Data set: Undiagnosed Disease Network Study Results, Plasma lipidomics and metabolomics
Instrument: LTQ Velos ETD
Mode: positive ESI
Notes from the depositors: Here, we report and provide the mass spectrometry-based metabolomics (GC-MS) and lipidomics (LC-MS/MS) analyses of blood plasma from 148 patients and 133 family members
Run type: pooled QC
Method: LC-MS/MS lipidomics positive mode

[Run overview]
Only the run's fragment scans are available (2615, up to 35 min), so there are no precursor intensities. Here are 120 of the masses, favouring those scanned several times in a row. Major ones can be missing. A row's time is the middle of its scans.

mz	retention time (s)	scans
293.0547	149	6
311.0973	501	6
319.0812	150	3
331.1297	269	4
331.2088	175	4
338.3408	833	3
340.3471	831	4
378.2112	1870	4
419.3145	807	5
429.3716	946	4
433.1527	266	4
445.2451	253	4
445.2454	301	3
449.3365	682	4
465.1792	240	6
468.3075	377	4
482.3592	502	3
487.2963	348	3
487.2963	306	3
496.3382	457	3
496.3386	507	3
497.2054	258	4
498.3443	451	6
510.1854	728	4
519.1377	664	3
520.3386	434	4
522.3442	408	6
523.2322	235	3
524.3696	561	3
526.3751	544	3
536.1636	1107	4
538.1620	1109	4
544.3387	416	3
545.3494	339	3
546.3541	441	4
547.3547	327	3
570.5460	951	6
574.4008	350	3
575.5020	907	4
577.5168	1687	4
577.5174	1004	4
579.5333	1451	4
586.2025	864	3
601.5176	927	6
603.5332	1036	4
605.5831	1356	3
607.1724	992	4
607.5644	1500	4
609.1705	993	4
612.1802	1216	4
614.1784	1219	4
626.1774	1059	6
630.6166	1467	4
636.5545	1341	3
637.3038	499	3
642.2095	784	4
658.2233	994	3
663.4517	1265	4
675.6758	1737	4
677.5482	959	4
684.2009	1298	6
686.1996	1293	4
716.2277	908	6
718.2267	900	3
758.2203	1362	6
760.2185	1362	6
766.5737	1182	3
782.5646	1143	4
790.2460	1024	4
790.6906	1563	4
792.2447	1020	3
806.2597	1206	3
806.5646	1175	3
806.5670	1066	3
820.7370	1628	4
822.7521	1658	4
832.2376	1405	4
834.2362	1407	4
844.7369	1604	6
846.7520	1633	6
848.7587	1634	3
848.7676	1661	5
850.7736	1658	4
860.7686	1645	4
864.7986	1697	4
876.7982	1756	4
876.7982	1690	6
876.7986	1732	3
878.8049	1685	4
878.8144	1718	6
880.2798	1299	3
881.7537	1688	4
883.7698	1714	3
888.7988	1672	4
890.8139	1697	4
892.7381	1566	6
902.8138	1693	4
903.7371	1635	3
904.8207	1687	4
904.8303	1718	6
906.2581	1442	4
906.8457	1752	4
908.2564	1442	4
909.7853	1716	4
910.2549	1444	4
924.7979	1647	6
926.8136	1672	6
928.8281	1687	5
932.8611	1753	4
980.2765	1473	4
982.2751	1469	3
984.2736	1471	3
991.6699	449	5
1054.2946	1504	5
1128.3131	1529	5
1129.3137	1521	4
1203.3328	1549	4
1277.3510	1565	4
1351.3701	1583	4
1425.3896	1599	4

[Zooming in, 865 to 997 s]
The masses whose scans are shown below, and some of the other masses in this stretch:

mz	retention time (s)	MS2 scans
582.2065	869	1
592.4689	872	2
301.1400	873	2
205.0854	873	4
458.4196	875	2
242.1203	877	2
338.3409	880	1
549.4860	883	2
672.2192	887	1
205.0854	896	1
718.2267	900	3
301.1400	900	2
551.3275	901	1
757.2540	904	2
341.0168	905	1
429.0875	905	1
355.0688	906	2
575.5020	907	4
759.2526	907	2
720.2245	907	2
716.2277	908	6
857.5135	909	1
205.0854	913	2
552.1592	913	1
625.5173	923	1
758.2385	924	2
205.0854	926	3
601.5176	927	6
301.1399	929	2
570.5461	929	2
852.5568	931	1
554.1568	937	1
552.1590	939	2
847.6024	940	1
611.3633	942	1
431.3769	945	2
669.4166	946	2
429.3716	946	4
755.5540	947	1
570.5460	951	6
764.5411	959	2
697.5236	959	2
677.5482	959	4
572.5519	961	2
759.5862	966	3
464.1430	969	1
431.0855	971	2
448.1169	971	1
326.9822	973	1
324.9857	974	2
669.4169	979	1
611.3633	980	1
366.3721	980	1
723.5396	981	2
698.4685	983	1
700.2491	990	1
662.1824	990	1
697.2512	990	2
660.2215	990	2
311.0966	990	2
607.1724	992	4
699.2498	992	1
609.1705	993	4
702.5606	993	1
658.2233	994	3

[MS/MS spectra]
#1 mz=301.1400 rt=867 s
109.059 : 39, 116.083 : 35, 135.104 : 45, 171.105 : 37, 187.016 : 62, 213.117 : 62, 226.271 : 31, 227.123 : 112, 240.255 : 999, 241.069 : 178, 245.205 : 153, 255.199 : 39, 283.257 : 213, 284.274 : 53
Composition C16H22NaO4+; not identified further. Another ion of the same compound would help confirm this.

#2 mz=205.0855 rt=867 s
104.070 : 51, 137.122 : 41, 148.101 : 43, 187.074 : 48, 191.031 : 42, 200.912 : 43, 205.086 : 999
Tentative composition C12H13O3+. A better scan would help confirm this.

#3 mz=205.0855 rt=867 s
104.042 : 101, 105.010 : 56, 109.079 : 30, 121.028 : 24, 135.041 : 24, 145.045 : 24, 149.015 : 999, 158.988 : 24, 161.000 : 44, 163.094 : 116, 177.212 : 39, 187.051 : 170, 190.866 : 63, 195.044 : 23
Tentative composition C12H13O3+. A better scan would help confirm this. Some main peaks are unassigned, so the spectrum may be mixed.

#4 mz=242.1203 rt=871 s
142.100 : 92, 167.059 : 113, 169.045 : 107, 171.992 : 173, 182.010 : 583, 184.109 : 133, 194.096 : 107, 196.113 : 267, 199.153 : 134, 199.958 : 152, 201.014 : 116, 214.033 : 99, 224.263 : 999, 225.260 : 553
Tentative composition C12H20NO2S+. A better scan would help confirm this. Some main peaks are unassigned, so the spectrum may be mixed.

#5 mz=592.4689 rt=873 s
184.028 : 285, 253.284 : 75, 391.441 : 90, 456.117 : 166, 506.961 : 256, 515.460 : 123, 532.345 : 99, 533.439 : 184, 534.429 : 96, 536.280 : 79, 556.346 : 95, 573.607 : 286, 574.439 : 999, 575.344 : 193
Composition C32H67NO6P+; not identified further. A better scan would help confirm this.

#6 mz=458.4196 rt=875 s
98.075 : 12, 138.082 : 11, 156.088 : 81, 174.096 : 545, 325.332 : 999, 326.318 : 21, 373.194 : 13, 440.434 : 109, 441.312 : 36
Composition C27H56NO4+; not identified further. A better scan would help confirm this.

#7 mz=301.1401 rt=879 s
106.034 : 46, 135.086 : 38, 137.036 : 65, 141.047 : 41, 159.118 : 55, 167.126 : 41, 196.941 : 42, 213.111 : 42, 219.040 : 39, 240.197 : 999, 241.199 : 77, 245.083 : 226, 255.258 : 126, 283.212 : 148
Tentative composition C16H22NaO4+. A better scan would help confirm this.

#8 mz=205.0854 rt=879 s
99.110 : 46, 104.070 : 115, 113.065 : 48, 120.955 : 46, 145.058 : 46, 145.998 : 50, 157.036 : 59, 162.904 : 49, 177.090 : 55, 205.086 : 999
Composition C12H13O3+; not identified further. A better scan would help confirm this.

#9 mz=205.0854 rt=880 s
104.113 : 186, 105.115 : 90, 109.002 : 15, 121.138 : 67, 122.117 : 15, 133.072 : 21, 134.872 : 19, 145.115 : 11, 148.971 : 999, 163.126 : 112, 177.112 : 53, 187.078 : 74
Tentative composition C12H13O3+. A better scan would help confirm this. Some main peaks are unassigned, so the spectrum may be mixed.

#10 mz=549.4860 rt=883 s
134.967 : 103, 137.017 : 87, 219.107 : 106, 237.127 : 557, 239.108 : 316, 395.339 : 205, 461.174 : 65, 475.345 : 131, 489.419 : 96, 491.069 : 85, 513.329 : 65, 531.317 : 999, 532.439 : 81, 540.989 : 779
Composition C35H65O4+; not identified further. A better scan would help confirm this. Some main peaks are unassigned, so the spectrum may be mixed.

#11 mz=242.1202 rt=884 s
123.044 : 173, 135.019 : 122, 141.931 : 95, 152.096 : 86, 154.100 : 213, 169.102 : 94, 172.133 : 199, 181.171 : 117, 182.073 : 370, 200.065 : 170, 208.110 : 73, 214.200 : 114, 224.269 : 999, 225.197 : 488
Tentative composition C12H20NO2S+. A better scan would help confirm this. Some main peaks are unassigned, so the spectrum may be mixed.

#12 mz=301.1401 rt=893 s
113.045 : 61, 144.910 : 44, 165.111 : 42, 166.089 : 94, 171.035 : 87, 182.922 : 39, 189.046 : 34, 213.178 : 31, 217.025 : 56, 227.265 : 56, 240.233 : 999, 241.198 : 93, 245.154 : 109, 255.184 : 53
Tentative composition C16H22NaO4+. A better scan would help confirm this.

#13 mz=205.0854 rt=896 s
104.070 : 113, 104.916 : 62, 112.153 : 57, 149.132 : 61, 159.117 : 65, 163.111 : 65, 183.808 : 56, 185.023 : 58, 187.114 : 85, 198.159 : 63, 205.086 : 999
Tentative composition C12H13O3+. A better scan would help confirm this.

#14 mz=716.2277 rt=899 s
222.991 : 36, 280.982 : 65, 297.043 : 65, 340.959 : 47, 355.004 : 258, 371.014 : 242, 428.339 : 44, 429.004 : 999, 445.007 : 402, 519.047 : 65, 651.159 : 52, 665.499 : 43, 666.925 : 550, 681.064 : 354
Likely siloxane background ion. A better scan would help confirm this.

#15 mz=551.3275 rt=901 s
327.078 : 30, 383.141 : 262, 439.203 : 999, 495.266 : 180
[M+H]+ of C34H47O4P; best candidate, uncertain: bis(2,4-ditert-butylphenyl) phenyl phosphate, CC(C)(C)c1ccc(OP(=O)(Oc2ccccc2)Oc2ccc(C(C)(C)C)cc2C(C)(C)C)c(C(C)(C)C)c1. Likely class: Organic phosphoric acids and derivatives.
Peak assignments:
383.141: C22H24O4P+
439.203: C26H32O4P+
495.266: C30H40O4P+
Possible structures for C34H47O4P [M+H]+ (probability):
bis(2,4-ditert-butylphenyl) phenyl phosphate, CC(C)(C)c1ccc(OP(=O)(Oc2ccccc2)Oc2ccc(C(C)(C)C)cc2C(C)(C)C)c(C(C)(C)C)c1 0.55
something else 0.45

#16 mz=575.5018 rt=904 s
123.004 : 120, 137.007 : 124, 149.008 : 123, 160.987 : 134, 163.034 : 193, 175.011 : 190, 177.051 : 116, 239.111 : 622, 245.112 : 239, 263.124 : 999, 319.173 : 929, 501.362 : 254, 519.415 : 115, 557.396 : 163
Composition C37H67O4+; not identified further. A better scan would help confirm this. Some main peaks are unassigned, so the spectrum may be mixed.

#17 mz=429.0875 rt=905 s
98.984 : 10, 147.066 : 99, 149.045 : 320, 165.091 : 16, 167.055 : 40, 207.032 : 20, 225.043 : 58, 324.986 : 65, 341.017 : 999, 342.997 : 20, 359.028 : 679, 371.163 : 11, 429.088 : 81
Likely siloxane background ion.

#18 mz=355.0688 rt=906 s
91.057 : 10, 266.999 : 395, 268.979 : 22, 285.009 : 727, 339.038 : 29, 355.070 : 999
Likely siloxane background ion.

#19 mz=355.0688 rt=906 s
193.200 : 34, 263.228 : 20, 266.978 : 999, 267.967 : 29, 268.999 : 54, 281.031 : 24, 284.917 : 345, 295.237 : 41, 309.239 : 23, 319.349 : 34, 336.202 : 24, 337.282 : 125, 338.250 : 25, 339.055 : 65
Likely inorganic or metal-containing ion. A better scan would help confirm this.

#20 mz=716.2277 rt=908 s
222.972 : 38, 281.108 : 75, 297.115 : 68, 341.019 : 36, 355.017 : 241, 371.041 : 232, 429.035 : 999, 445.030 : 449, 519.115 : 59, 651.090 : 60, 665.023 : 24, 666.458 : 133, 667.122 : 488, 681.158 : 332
Likely siloxane background ion. A better scan would help confirm this.

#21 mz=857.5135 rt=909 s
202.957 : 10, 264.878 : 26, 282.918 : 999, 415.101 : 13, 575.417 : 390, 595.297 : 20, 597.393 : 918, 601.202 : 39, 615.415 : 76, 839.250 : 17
Composition C43H79NaO13P+; not identified further. Likely class: Glycerophospholipids. A better scan would help confirm this.
Peak assignments:
575.417: C33H61NaO4P+
597.393: C33H58O7P+
615.415: C35H61NaO5P+

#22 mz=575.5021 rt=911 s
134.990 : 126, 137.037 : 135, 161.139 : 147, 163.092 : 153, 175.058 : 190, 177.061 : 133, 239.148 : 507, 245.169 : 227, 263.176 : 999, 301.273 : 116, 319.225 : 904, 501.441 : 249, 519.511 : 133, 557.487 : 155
Tentative composition C37H67O4+. Some main peaks are unassigned, so the spectrum may be mixed.

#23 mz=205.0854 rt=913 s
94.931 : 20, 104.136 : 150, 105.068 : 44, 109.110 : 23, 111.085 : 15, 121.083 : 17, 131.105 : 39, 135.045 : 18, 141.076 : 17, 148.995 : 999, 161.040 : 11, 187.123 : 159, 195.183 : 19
Tentative composition C12H13O3+. A better scan would help confirm this. Some main peaks are unassigned, so the spectrum may be mixed.

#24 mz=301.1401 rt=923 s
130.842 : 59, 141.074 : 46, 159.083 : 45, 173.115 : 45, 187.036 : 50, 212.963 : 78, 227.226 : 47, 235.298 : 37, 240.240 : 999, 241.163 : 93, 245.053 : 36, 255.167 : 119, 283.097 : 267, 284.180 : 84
Composition C16H22NaO4+; not identified further. Another ion of the same compound would help confirm this.

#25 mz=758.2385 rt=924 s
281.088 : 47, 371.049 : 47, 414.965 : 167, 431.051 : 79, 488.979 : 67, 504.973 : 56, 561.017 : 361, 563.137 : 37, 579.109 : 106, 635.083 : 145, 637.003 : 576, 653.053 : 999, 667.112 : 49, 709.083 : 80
Likely siloxane background ion. A better scan would help confirm this.

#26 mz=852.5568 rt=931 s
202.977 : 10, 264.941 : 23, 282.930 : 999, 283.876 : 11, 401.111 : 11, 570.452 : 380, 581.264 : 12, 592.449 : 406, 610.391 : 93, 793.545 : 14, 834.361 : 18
Tentative composition C43H83NO13P+. Another ion of the same compound would help confirm this. Some main peaks are unassigned, so the spectrum may be mixed.

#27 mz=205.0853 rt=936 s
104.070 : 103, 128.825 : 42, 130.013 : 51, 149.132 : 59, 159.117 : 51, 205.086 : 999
Tentative composition C12H13O3+.

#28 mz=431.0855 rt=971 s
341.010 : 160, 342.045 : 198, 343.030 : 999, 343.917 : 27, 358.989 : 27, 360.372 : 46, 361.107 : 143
Likely inorganic or metal-containing ion. A better scan would help confirm this.

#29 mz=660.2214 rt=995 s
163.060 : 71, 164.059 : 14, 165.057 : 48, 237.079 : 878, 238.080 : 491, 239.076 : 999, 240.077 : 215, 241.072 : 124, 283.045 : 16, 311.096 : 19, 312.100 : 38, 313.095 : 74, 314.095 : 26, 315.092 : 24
Fragments with one fitting formula: 163.060 C6H11O5+. No formula scored well. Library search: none.

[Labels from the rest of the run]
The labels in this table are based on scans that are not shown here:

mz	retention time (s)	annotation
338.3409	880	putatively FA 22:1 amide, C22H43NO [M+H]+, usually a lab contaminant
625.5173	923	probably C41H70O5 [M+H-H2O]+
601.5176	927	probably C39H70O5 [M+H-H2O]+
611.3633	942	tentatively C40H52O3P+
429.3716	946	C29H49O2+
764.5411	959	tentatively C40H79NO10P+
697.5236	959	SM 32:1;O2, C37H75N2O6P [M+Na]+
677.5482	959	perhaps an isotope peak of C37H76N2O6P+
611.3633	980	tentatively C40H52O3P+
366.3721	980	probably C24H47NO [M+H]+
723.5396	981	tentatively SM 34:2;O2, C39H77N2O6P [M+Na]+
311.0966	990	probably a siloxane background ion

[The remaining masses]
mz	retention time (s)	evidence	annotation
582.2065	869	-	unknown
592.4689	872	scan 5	probably C32H67NO6P+
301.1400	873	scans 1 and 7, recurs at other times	probably C16H22NaO4+ (perhaps background, or a peak's tail)
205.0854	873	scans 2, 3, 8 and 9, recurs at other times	tentatively C12H13O3+ (perhaps background, or a peak's tail)
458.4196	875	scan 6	probably C27H56NO4+
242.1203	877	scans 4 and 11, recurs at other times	tentatively C12H20NO2S+ (the spectrum may be mixed) (perhaps background, or a peak's tail)
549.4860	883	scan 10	probably C35H65O4+ (the spectrum may be mixed)
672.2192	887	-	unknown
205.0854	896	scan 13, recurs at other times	tentatively C12H13O3+ (perhaps background, or a peak's tail)
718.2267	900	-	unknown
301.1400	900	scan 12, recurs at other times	tentatively C16H22NaO4+ (perhaps background, or a peak's tail)
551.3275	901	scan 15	tentatively bis(2,4-ditert-butylphenyl) phenyl phosphate, C34H47O4P [M+H]+, usually a lab contaminant
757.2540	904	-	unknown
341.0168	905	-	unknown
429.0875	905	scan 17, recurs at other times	probably a siloxane background ion (perhaps background, or a peak's tail)
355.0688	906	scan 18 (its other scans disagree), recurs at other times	probably a siloxane background ion (perhaps background, or a peak's tail)
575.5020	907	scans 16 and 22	probably C37H67O4+ (the spectrum may be mixed)
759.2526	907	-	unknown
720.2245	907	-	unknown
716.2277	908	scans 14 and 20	probably a siloxane background ion
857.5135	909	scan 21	probably C43H79NaO13P+
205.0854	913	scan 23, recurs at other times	tentatively C12H13O3+ (the spectrum may be mixed) (perhaps background, or a peak's tail)
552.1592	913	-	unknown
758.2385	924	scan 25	probably a siloxane background ion
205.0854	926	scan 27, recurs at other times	tentatively C12H13O3+ (perhaps background, or a peak's tail)
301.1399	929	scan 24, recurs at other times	probably C16H22NaO4+ (perhaps background, or a peak's tail)
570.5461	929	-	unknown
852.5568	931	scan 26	tentatively C43H83NO13P+ (the spectrum may be mixed)
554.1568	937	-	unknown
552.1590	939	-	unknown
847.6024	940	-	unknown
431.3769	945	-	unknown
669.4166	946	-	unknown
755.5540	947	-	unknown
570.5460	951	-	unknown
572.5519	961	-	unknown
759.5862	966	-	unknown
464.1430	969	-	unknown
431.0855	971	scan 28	probably an inorganic or metal-containing ion
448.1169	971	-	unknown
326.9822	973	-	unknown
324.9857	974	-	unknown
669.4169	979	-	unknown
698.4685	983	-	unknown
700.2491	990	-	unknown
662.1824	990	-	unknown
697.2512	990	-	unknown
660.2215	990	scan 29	unknown
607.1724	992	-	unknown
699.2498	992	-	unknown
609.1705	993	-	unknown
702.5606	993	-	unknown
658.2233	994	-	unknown